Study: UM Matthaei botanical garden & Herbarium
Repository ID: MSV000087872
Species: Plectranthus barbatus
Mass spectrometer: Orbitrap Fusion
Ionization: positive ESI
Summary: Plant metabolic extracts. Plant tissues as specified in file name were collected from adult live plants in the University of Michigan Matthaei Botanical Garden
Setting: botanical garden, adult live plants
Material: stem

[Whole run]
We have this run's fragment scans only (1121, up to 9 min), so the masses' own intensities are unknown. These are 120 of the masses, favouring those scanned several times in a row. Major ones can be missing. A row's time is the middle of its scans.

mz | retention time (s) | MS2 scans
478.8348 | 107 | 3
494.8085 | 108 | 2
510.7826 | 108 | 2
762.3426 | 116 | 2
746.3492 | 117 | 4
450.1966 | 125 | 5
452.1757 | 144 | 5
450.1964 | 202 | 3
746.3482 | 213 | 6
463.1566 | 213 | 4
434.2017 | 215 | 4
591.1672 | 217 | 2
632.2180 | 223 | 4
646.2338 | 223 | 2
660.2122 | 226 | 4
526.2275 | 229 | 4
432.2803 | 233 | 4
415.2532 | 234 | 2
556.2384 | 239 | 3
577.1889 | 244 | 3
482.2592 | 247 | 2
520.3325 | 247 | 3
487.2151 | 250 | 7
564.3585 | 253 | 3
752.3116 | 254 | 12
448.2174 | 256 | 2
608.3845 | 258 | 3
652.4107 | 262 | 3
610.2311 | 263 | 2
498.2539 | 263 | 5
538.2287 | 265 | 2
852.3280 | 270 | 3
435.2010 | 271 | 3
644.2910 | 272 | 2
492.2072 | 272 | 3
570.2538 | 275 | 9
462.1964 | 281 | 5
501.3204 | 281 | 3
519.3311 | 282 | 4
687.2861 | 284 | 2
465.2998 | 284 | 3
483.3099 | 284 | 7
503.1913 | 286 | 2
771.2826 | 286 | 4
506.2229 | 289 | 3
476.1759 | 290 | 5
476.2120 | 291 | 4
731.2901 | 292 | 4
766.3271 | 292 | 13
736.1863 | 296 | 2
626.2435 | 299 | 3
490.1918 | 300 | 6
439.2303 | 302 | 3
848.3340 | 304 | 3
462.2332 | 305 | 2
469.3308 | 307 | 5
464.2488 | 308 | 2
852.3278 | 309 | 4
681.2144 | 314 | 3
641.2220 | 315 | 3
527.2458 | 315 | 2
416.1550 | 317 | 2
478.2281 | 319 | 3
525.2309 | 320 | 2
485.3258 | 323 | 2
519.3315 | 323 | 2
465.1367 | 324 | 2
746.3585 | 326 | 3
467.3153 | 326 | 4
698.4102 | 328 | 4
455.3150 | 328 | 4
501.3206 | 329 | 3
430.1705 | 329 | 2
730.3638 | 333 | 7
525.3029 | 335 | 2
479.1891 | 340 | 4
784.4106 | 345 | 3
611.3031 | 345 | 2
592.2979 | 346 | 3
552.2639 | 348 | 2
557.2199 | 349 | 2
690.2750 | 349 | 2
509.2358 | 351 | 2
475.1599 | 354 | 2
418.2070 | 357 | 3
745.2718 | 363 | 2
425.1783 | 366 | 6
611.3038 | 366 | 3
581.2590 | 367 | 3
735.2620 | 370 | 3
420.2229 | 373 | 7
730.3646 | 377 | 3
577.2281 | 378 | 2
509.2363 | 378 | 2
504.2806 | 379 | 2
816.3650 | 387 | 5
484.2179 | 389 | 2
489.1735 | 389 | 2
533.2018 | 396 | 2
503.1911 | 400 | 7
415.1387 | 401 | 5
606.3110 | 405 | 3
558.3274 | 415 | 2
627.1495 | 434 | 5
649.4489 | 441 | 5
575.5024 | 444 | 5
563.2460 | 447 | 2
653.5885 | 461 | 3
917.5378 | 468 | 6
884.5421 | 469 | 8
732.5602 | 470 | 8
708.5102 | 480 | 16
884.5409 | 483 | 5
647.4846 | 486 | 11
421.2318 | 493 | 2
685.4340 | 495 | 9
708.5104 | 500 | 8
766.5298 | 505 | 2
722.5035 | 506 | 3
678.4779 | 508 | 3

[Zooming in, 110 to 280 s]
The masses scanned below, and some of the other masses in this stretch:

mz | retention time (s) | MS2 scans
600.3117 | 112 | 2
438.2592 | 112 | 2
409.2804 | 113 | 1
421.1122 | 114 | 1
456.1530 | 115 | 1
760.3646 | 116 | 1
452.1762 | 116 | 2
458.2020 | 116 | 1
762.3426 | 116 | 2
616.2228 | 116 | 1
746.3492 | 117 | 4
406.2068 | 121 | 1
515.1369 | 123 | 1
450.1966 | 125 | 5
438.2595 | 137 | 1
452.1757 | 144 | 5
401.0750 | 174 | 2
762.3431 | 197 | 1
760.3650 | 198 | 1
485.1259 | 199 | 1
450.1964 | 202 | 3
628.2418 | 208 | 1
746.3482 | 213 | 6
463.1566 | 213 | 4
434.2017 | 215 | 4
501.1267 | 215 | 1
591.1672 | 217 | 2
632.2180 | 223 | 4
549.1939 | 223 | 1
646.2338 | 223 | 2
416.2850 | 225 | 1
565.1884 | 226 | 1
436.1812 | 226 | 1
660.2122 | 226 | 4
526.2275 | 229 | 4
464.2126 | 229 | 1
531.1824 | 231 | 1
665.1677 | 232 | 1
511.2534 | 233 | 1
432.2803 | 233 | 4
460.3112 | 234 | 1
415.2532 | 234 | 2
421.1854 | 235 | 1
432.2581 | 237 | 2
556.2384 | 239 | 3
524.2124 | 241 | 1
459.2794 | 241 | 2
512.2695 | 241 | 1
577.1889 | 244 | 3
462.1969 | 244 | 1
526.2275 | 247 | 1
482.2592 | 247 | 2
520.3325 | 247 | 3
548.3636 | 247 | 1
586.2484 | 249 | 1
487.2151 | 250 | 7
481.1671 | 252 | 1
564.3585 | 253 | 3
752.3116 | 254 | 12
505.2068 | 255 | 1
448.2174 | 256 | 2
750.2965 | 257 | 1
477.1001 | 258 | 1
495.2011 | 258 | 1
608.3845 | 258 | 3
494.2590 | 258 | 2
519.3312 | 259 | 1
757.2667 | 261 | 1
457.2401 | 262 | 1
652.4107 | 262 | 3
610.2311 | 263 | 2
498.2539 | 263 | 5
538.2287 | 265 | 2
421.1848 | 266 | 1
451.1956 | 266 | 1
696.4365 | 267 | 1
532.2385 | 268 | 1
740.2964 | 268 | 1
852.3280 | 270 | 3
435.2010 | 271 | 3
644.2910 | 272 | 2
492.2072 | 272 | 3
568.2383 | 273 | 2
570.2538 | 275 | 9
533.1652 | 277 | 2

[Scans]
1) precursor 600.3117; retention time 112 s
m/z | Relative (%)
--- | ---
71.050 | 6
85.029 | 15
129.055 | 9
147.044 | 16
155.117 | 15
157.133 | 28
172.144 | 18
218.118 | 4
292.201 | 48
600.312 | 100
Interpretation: Tentative formulas, best first: C28H46N3O11+ 0.68. If C28H46N3O11+: fragments: 292.201 C16H26N3O2+, 218.118 C13H16NO2+, 172.144 C8H18N3O+, 157.133 C8H17N2O+, 155.117 C8H15N2O+, 147.044 C9H7O2+, 129.055 C6H9O3+, 85.029 C4H5O2+, 71.050 C4H7O+. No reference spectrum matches.

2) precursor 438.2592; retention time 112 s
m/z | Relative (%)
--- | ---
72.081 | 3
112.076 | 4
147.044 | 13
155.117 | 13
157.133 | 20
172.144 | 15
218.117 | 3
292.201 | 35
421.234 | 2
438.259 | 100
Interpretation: Ion C22H36N3O6+, likely [M+H]+ of C22H35N3O6; structure open. Confidence 0.97.
Fragment ions: 438.259 = C22H36N3O6+ precursor; 421.234 = C22H33N2O6+ loss of NH3; 292.201 = C16H26N3O2+; 218.117 = C13H16NO2+; 172.144 = C8H18N3O+; 157.133 = C8H17N2O+; 155.117 = C8H15N2O+; 147.044 = C9H7O2+; 112.076 = C6H10NO+; 72.081 = C4H10N+

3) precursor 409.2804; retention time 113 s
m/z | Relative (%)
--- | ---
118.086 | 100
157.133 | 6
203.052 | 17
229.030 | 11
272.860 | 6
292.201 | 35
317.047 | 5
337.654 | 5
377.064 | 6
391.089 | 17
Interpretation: By mass alone: 157.133 C8H17N2O+, 118.086 C5H12NO2+. No confident formula. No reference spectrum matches.

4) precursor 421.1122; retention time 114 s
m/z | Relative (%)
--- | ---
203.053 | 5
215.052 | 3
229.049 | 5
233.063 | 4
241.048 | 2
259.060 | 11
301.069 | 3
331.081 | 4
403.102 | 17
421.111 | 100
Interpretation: Neutral losses: H2O to 403.102, C6H10O5 to 259.060, C6H12O6 to 241.048. Tentative formulas, best first: C19H16F3N4O4+ 0.24. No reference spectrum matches.

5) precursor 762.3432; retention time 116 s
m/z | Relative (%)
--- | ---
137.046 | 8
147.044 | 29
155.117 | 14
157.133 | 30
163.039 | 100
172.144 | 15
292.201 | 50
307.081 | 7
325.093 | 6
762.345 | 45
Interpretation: By mass alone: 172.144 C8H18N3O+, 157.133 C8H17N2O+, 155.117 C8H15N2O+. No confident formula. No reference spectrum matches.

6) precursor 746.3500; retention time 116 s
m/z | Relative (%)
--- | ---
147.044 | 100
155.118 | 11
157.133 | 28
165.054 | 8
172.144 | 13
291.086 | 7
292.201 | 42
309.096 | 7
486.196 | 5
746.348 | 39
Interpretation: Tentative composition C37H52N3O13+. Confidence 0.58.
Fragment ions: 746.348 = C37H52N3O13+ precursor; 486.196 = C22H32NO11+; 309.096 = C15H17O7+; 292.201 = C16H26N3O2+; 291.086 = C15H15O6+; 172.144 = C8H18N3O+; 165.054 = C9H9O3+; 157.133 = C8H17N2O+; 155.118 = C8H15N2O+; 147.044 = C9H7O2+

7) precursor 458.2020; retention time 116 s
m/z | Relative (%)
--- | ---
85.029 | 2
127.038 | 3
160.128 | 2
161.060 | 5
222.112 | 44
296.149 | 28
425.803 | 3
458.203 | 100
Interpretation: Tentative composition C21H32NO10+. Confidence 0.61.
Fragment ions: 458.203 = C21H32NO10+ precursor; 296.149 = C15H22NO5+; 222.112 = C12H16NO3+; 161.060 = C10H9O2+; 127.038 = C6H7O3+; 85.029 = C4H5O2+

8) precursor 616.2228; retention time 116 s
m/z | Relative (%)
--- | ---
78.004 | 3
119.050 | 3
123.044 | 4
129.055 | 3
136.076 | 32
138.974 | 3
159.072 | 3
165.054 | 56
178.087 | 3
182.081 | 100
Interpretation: Tentative composition C27H38NO15+. Confidence 0.69.
Fragment ions: 182.081 = C9H12NO3+; 165.054 = C9H9O3+; 123.044 = C7H7O2+

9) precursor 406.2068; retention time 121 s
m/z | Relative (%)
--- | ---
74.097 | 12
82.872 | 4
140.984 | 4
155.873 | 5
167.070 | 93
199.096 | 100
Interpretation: Tentative composition C18H32NO9+. Confidence 0.81.
Fragment ions: 199.096 = C10H15O4+; 167.070 = C9H11O3+; 74.097 = C4H12N+

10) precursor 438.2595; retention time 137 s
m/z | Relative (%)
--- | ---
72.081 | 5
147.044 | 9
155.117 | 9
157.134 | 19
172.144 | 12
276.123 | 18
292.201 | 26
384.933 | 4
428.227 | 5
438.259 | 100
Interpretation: Ion C22H36N3O6+, likely [M+H]+ of C22H35N3O6; structure open. Confidence 0.92. Class: Organooxygen compounds.
Fragment ions: 438.259 = C22H36N3O6+ precursor; 292.201 = C16H26N3O2+; 276.123 = C15H18NO4+; 172.144 = C8H18N3O+; 157.134 = C8H17N2O+; 155.117 = C8H15N2O+; 147.044 = C9H7O2+; 72.081 = C4H10N+

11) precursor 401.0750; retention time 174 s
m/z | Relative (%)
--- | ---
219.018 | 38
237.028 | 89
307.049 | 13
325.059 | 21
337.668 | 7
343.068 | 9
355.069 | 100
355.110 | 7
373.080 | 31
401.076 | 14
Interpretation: Likely metal adduct ion. Confidence 0.72.

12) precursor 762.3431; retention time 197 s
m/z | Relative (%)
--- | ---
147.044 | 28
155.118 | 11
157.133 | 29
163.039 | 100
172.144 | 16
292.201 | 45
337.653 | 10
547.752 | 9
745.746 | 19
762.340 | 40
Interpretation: By mass alone: 172.144 C8H18N3O+, 157.133 C8H17N2O+, 155.118 C8H15N2O+. No confident formula. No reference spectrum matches.

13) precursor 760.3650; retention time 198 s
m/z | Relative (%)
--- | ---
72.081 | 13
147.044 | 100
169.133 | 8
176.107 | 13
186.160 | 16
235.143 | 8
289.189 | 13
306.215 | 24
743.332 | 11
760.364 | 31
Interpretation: By mass alone: 169.133 C9H17N2O+, 72.081 C4H10N+. No confident formula. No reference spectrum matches.

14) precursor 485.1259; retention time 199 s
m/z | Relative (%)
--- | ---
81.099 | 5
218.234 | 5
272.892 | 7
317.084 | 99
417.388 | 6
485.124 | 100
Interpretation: Tentative composition C19H26NaO13+. Confidence 0.89.
Chance of each structure for C19H26O13 [M+Na]+: COc1cc(C(=O)OC2OC(CO)C(O)C(O)C2OC2OCC(O)(CO)C2O)ccc1O: 8%; COc1cc(C(=O)OC2OC(COC3OCC(O)(CO)C3O)C(O)C(O)C2O)ccc1O: 4%; other: 88%
Fragment ions: 485.124 = C19H26NaO13+ precursor; 317.084 = C11H18NaO9+

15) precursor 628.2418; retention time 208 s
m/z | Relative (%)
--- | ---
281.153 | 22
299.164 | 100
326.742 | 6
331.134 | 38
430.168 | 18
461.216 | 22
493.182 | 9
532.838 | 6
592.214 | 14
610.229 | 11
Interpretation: Tentative composition C23H43NNaO17+. Another ion of the same compound would help confirm this. Confidence 0.72.
Fragment ions: 430.168 = C17H29NNaO10+; 299.164 = C19H23O3+

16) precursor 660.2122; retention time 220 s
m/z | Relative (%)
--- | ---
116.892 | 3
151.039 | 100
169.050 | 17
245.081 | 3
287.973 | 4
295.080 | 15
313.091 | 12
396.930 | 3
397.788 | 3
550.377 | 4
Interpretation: Ion C28H38NO17+, likely [M+NH4]+ of C28H34O17; structure open. Confidence 0.98. Class: Tannins.
Chance of each structure for C28H34O17 [M+NH4]+: Brartemicin, Cc1cc(O)cc(O)c1C(=O)OCC1OC(OC2OC(COC(=O)c3c(C)cc(O)cc3O)C(O)C(O)C2O)C(O)C(O)C1O: 24%; COc1cc(C(=O)OCC2OC(OC3OC(COC(=O)c4ccc(O)c(OC)c4)C(O)C(O)C3O)C(O)C(O)C2O)ccc1O (in silico): 9%; COc1ccc(C(=O)OCC2OC(OC3OC(COC(=O)c4ccc(OC)cc4O)C(O)C(O)C3O)C(O)C(O)C2O)c(O)c1: 5%; other: 62%
Fragment ions: 313.091 = C14H17O8+; 295.080 = C14H15O7+; 169.050 = C8H9O4+; 151.039 = C8H7O3+

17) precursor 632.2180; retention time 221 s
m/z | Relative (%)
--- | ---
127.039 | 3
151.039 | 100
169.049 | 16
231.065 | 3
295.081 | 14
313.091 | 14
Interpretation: Ion C27H38NO16+, likely [M+NH4]+ of C27H34O16; structure open. Confidence 0.98. Class: Tannins.
Fragment ions: 313.091 = C14H17O8+; 295.081 = C14H15O7+; 169.049 = C8H9O4+; 151.039 = C8H7O3+

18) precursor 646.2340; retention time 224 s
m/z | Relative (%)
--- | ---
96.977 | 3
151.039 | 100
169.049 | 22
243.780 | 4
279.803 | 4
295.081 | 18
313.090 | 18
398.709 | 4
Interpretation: Ion C28H40NO16+, likely [M+NH4]+ of C28H36O16; structure open. Confidence 0.99. Class: Tannins.
Fragment ions: 295.081 = C14H15O7+; 169.049 = C8H9O4+; 151.039 = C8H7O3+

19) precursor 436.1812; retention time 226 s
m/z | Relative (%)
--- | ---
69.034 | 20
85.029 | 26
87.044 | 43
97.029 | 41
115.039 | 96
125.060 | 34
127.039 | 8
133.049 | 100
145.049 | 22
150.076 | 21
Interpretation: Composition C18H30NO11+; not identified further. Confidence 1.00.
Fragment ions: 150.076 = C5H12NO4+; 145.049 = C6H9O4+; 133.049 = C5H9O4+; 127.039 = C6H7O3+; 125.060 = C7H9O2+; 115.039 = C5H7O3+; 97.029 = C5H5O2+; 87.044 = C4H7O2+; 85.029 = C4H5O2+; 69.034 = C4H5O+

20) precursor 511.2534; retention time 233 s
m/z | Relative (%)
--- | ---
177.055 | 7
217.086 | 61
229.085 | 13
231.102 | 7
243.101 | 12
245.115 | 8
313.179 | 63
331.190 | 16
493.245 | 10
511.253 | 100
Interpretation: Ion C26H39O10+, likely [M+H]+ of C26H38O10; structure open. Confidence 0.95. Class: Prenol lipids.
Fragment ions: 511.253 = C26H39O10+ precursor; 331.190 = C20H27O4+; 313.179 = C20H25O3+; 243.101 = C15H15O3+; 231.102 = C14H15O3+; 229.085 = C14H13O3+; 217.086 = C13H13O3+; 177.055 = C10H9O3+

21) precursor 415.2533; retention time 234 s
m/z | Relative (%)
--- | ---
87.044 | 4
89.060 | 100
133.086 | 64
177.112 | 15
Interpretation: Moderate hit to Nonaethylene glycol, OCCOCCOCCOCCOCCOCCOCCOCCOCCO; C18H38O10 as [M+H]+. The formula is firmer than the structure.
Fragment ions: 177.112 = C8H17O4+; 133.086 = C6H13O3+; 89.060 = C4H9O2+; 87.044 = C4H7O2+

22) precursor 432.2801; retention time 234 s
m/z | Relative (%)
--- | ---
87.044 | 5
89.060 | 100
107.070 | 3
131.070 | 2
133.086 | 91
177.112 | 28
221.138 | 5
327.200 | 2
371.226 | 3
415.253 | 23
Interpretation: Comes out with scan 21, and the two masses fit one molecule, C18H38O10, as [M+H]+ there and [M+NH4]+ here. [M+NH4]+ of C18H38O10, probably Nonaethylene glycol, OCCOCCOCCOCCOCCOCCOCCOCCOCCO. Confidence 0.88. Class: Organooxygen compounds.
Chance of each structure for C18H38O10 [M+NH4]+: Nonaethylene glycol, OCCOCCOCCOCCOCCOCCOCCOCCOCCO: 88%; other: 12%
Fragment ions: 415.253 = C18H39O10+ loss of NH3; 221.138 = C10H21O5+ from *CCOCCOCCOCCOCCO; 177.112 = C8H17O4+ from *CCOCCOCCOCCO; 133.086 = C6H13O3+ from *CCOCCOCCO; 89.060 = C4H9O2+ from *CCOCCO; 87.044 = C4H7O2+

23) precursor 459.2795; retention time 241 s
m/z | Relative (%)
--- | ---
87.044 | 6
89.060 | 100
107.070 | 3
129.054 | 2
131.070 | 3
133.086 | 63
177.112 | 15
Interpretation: decaethylene glycol, OCCOCCOCCOCCOCCOCCOCCOCCOCCOCCO; C20H42O11, [M+H]+. No standard was run. Confidence 0.91. Class: Organooxygen compounds.
Chance of each structure for C20H42O11 [M+H]+: decaethylene glycol, OCCOCCOCCOCCOCCOCCOCCOCCOCCOCCO: 91%; other: 9%
Fragment ions: 177.112 = C8H17O4+ from *CCOCCOCCOCCO; 133.086 = C6H13O3+ from *CCOCCOCCO; 89.060 = C4H9O2+ from *CCOCCO; 87.044 = C4H7O2+

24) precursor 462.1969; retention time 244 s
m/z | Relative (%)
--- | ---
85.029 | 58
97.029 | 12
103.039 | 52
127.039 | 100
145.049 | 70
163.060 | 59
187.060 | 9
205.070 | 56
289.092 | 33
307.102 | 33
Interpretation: Ion C20H32NO11+, likely [M+NH4]+ of C20H28O11; structure open. Confidence 0.98.
Chance of each structure for C20H28O11 [M+NH4]+: CC(O)(CC(=O)O)CC(=O)OCC1OC(OCCc2ccc(O)cc2)C(O)C(O)C1O (in silico): 19%; other: 81%
Fragment ions: 307.102 = C12H19O9+; 289.092 = C12H17O8+; 205.070 = C8H13O6+; 187.060 = C8H11O5+; 163.060 = C6H11O5+; 145.049 = C6H9O4+; 127.039 = C6H7O3+; 103.039 = C4H7O3+; 97.029 = C5H5O2+; 85.029 = C4H5O2+

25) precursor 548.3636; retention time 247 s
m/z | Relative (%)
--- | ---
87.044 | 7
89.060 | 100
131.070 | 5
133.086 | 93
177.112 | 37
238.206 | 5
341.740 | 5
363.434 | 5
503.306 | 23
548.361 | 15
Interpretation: Ion C24H54NO12+, likely [M+NH4]+ of C24H50O12; structure open. Confidence 0.93.
Chance of each structure for C24H50O12 [M+NH4]+: CCOCCOCCOCCOCCOCCOCCOCCOCCOCCOCCOCCO (in silico): 13%; other: 87%
Fragment ions: 548.361 = C24H54NO12+ precursor; 503.306 = C22H47O12+ loss of C2H7N; 177.112 = C8H17O4+; 133.086 = C6H13O3+; 131.070 = C6H11O3+; 89.060 = C4H9O2+; 87.044 = C4H7O2+

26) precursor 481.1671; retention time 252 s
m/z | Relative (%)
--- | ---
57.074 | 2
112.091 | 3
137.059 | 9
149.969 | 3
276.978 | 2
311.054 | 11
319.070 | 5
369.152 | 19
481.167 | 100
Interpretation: Tentative composition C21H30NaO11+. Another ion of the same compound would help confirm this. Confidence 0.66.
Fragment ions: 481.167 = C21H30NaO11+ precursor; 369.152 = C16H26NaO8+; 137.059 = C8H9O2+

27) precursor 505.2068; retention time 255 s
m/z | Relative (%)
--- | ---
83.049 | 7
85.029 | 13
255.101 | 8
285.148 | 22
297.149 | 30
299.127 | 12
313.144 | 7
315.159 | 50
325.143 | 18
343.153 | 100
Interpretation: Composition C26H33O10+; not identified further. Confidence 0.99.
Fragment ions: 343.153 = C20H23O5+; 325.143 = C20H21O4+; 315.159 = C19H23O4+; 299.127 = C18H19O4+; 297.149 = C19H21O3+; 285.148 = C18H21O3+; 255.101 = C16H15O3+; 85.029 = C4H5O2+; 83.049 = C5H7O+

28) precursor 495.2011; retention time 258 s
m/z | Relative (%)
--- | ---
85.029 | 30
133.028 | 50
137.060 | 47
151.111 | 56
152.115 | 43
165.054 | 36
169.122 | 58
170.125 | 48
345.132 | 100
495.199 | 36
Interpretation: Level 4: C28H31O8+.
Fragment ions: 495.199 = C28H31O8+ precursor; 345.132 = C19H21O6+; 169.122 = C10H17O2+; 165.054 = C9H9O3+; 151.111 = C10H15O+; 137.060 = C8H9O2+; 133.028 = C8H5O2+; 85.029 = C4H5O2+

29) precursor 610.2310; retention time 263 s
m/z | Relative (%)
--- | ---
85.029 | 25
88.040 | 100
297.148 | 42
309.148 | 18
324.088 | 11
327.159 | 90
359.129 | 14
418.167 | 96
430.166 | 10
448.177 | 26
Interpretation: By mass alone: 88.040 C3H6NO2+, 85.029 C4H5O2+. Tentative formulas, best first: C29H40NO11S+ 0.14. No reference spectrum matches.

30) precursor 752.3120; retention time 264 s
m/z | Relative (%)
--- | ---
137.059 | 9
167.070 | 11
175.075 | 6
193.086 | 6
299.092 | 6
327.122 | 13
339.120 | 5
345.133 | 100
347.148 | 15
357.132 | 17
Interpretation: Ion C36H50NO16+, likely [M+NH4]+ of C36H46O16; structure open. Confidence 0.90.
Fragment ions: 347.148 = C19H23O6+; 345.133 = C19H21O6+; 327.122 = C19H19O5+; 299.092 = C17H15O5+; 193.086 = C11H13O3+; 175.075 = C11H11O2+; 167.070 = C9H11O3+; 137.059 = C8H9O2+

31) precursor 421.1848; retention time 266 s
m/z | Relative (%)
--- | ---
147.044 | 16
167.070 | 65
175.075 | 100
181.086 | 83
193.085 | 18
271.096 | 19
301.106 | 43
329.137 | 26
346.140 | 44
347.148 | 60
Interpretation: Ion C22H29O8+, likely [M+H]+ of C22H28O8; structure open. Confidence 0.84.
Fragment ions: 347.148 = C19H23O6+ loss of C3H6O2; 346.140 = C19H22O6+•; 329.137 = C19H21O5+ loss of C3H8O3; 301.106 = C17H17O5+; 271.096 = C16H15O4+; 193.085 = C11H13O3+; 181.086 = C10H13O3+; 175.075 = C11H11O2+; 167.070 = C9H11O3+; 147.044 = C9H7O2+

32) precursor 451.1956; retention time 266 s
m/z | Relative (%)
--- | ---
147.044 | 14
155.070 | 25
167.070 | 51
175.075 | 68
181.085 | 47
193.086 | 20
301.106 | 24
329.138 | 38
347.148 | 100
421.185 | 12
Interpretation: Ion C23H31O9+, likely [M+H]+ of C23H30O9; structure open. Confidence 0.91.
Fragment ions: 421.185 = C22H29O8+ loss of CH2O; 347.148 = C19H23O6+; 329.138 = C19H21O5+; 193.086 = C11H13O3+; 181.085 = C10H13O3+; 175.075 = C11H11O2+; 167.070 = C9H11O3+; 155.070 = C8H11O3+; 147.044 = C9H7O2+

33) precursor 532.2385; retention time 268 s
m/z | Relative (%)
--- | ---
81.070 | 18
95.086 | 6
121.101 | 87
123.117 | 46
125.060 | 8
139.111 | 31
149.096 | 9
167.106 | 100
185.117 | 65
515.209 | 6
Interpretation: Tentative composition C24H38NO12+. Confidence 0.79.
Chance of each structure for C24H34O12 [M+NH4]+: C=CC(C)(O)CCC=C(C)C(=O)OC1OC(COC(C)=O)C(OC(C)=O)C(OC(C)=O)C1OC(C)=O: 11%; other: 89%
Fragment ions: 185.117 = C10H17O3+; 167.106 = C10H15O2+; 149.096 = C10H13O+; 139.111 = C9H15O+; 125.060 = C7H9O2+; 123.117 = C9H15+; 121.101 = C9H13+; 95.086 = C7H11+; 81.070 = C6H9+

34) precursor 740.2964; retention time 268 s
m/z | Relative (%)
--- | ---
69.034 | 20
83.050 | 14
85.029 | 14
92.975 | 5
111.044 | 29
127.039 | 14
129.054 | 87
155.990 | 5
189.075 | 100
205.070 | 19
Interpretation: Ion C31H50NO19+, likely [M+NH4]+ of C31H46O19; structure open. Confidence 0.94.
Fragment ions: 205.070 = C8H13O6+; 189.075 = C8H13O5+; 129.054 = C6H9O3+; 127.039 = C6H7O3+; 111.044 = C6H7O2+; 85.029 = C4H5O2+; 83.050 = C5H7O+; 69.034 = C4H5O+

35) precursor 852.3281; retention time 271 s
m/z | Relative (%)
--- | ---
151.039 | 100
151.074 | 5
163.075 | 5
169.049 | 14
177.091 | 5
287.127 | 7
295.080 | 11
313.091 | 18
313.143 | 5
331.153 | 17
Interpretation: Ion C40H54NO19+, likely [M+NH4]+ of C40H50O19; structure open. Confidence 0.99. Class: Tannins.
Fragment ions: 331.153 = C19H23O5+; 313.143 = C19H21O4+; 313.091 = C14H17O8+; 295.080 = C14H15O7+; 287.127 = C17H19O4+; 177.091 = C11H13O2+; 169.049 = C8H9O4+; 163.075 = C10H11O2+; 151.074 = C9H11O2+; 151.039 = C8H7O3+

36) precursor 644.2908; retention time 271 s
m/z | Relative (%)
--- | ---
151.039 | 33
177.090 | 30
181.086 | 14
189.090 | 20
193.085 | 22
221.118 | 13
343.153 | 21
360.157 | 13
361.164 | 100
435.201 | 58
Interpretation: Ion C30H46NO14+, likely [M+NH4]+ of C30H42O14; structure open. Confidence 0.97.
Chance of each structure for C30H42O14 [M+NH4]+: COc1cc(C2Oc3c(OC)cc(CCCO)cc3C2COC2OC(CO)C(O)C(O)C2O)cc(OC)c1OC(CO)CO: 34%; other: 66%
Fragment ions: 435.201 = C23H31O8+; 361.164 = C20H25O6+; 360.157 = C20H24O6+•; 343.153 = C20H23O5+; 221.118 = C13H17O3+; 193.085 = C11H13O3+; 189.090 = C12H13O2+; 181.086 = C10H13O3+; 177.090 = C11H13O2+; 151.039 = C8H7O3+

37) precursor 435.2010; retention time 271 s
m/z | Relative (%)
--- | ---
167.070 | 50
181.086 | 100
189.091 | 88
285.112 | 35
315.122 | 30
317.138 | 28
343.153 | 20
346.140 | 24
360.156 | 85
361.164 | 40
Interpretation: Composition C23H31O8+; not identified further. Confidence 0.99.
Fragment ions: 361.164 = C20H25O6+ loss of C3H6O2; 360.156 = C20H24O6+•; 346.140 = C19H22O6+•; 343.153 = C20H23O5+ loss of C3H8O3; 317.138 = C18H21O5+; 315.122 = C18H19O5+; 285.112 = C17H17O4+; 189.091 = C12H13O2+; 181.086 = C10H13O3+; 167.070 = C9H11O3+

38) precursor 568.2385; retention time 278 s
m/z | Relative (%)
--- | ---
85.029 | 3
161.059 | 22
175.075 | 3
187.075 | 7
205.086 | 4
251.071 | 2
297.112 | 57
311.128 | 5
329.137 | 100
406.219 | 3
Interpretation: Ion C27H38NO12+, likely [M+NH4]+ of C27H34O12; structure open. Confidence 0.99.
Fragment ions: 329.137 = C19H21O5+; 311.128 = C19H19O4+; 297.112 = C18H17O4+; 205.086 = C12H13O3+; 187.075 = C12H11O2+; 161.059 = C10H9O2+

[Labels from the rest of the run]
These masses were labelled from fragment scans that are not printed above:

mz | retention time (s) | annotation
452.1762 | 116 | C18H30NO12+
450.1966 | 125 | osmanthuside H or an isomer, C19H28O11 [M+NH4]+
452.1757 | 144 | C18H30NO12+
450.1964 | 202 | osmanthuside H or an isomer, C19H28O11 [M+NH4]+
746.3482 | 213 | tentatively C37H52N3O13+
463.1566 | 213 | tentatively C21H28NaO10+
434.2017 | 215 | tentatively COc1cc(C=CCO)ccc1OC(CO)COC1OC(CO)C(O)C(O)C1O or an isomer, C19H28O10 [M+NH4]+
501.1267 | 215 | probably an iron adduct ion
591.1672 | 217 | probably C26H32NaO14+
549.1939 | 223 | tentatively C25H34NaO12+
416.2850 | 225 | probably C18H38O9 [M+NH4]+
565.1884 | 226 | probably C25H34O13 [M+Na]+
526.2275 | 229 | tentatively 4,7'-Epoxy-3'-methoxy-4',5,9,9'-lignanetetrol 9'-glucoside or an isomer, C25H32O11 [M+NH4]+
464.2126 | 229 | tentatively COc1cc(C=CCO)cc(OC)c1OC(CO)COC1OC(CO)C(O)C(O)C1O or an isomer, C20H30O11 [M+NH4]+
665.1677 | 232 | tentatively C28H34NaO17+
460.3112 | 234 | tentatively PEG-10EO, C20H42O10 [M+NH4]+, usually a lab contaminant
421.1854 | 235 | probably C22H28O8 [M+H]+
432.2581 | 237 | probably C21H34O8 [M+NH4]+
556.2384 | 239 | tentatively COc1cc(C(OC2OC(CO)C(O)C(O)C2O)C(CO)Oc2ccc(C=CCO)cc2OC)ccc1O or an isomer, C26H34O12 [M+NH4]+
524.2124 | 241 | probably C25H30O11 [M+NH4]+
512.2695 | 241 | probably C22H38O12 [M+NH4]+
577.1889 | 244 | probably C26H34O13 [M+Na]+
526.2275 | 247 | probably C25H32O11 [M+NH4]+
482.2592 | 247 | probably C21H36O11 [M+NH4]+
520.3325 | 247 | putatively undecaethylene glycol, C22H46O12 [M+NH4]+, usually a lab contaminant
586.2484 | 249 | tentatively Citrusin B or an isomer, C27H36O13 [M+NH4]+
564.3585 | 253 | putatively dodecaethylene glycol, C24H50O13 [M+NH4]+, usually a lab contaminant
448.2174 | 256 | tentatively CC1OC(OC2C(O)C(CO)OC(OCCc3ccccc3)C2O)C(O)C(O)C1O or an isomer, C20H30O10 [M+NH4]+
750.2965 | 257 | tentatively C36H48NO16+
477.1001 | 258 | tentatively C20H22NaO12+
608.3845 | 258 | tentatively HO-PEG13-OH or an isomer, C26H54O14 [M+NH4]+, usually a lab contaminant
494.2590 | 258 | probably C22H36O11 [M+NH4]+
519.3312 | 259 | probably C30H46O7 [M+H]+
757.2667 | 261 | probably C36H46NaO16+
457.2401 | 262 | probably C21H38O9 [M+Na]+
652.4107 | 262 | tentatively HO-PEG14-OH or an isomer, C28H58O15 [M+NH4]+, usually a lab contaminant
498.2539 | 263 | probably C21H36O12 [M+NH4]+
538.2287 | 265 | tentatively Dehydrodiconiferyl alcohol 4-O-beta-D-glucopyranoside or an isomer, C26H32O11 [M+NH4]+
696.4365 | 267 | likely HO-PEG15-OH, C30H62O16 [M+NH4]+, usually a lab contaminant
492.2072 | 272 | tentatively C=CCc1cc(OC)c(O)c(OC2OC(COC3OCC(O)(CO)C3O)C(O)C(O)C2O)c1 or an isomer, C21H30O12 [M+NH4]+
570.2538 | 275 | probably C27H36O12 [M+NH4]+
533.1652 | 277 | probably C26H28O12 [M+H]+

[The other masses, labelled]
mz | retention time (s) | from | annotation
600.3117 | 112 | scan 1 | not assigned
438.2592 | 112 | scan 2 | probably C22H35N3O6 [M+H]+
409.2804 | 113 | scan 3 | not assigned
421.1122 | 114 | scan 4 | not assigned
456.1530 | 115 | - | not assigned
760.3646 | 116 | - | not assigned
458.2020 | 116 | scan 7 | tentatively C21H32NO10+
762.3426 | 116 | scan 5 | not assigned
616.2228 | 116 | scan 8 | tentatively C27H38NO15+
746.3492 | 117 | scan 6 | tentatively C37H52N3O13+
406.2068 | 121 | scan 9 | tentatively C18H32NO9+
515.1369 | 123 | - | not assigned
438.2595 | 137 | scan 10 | probably C22H35N3O6 [M+H]+
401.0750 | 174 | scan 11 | probably a metal adduct ion
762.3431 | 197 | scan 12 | not assigned
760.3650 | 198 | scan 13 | not assigned
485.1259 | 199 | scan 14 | tentatively C19H26NaO13+
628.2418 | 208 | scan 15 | tentatively C23H43NNaO17+
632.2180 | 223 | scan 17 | probably C27H34O16 [M+NH4]+
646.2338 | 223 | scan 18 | probably C28H36O16 [M+NH4]+
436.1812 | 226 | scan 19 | C18H30NO11+
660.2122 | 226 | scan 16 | probably C28H34O17 [M+NH4]+
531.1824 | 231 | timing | probably [M+Na]+ of the molecule that gives 526.2275 (C25H32O11)
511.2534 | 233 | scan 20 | probably C26H38O10 [M+H]+
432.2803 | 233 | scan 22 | likely Nonaethylene glycol, C18H38O10 [M+NH4]+, usually a lab contaminant
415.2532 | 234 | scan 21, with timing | probably [M+H]+ of the molecule that gives 432.2803 (likely Nonaethylene glycol), usually a lab contaminant
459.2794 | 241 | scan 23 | decaethylene glycol, C20H42O11 [M+H]+, usually a lab contaminant
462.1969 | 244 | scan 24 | probably C20H28O11 [M+NH4]+
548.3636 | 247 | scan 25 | probably C24H50O12 [M+NH4]+
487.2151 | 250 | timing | probably [M+Na]+ of the molecule that gives 482.2592 (C21H36O11)
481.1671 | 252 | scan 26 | tentatively C21H30NaO11+
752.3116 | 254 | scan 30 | probably C36H46O16 [M+NH4]+
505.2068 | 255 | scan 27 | C26H33O10+
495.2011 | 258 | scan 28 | C28H31O8+
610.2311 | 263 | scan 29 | not assigned
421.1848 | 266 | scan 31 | probably C22H28O8 [M+H]+
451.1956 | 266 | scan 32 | probably C23H30O9 [M+H]+
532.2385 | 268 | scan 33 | tentatively C24H38NO12+
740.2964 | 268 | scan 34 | probably C31H46O19 [M+NH4]+
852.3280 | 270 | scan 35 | probably C40H50O19 [M+NH4]+
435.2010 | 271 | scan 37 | C23H31O8+
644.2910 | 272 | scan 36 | probably C30H42O14 [M+NH4]+
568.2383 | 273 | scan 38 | probably C27H34O12 [M+NH4]+

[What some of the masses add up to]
- At 229 s, 2 masses probably come from one molecule, tentatively 4,7'-Epoxy-3'-methoxy-4',5,9,9'-lignanetetrol 9'-glucoside or an isomer (C25H32O11): 526.2275 [M+NH4]+ and 531.1824 [M+Na]+.
- At 233 s, 2 masses probably come from one molecule, likely Nonaethylene glycol (C18H38O10), usually a lab contaminant: 432.2803 [M+NH4]+ and 415.2532 [M+H]+.
- At 247 s, 2 masses probably come from one molecule, C21H36O11: 482.2592 [M+NH4]+ and 487.2151 [M+Na]+.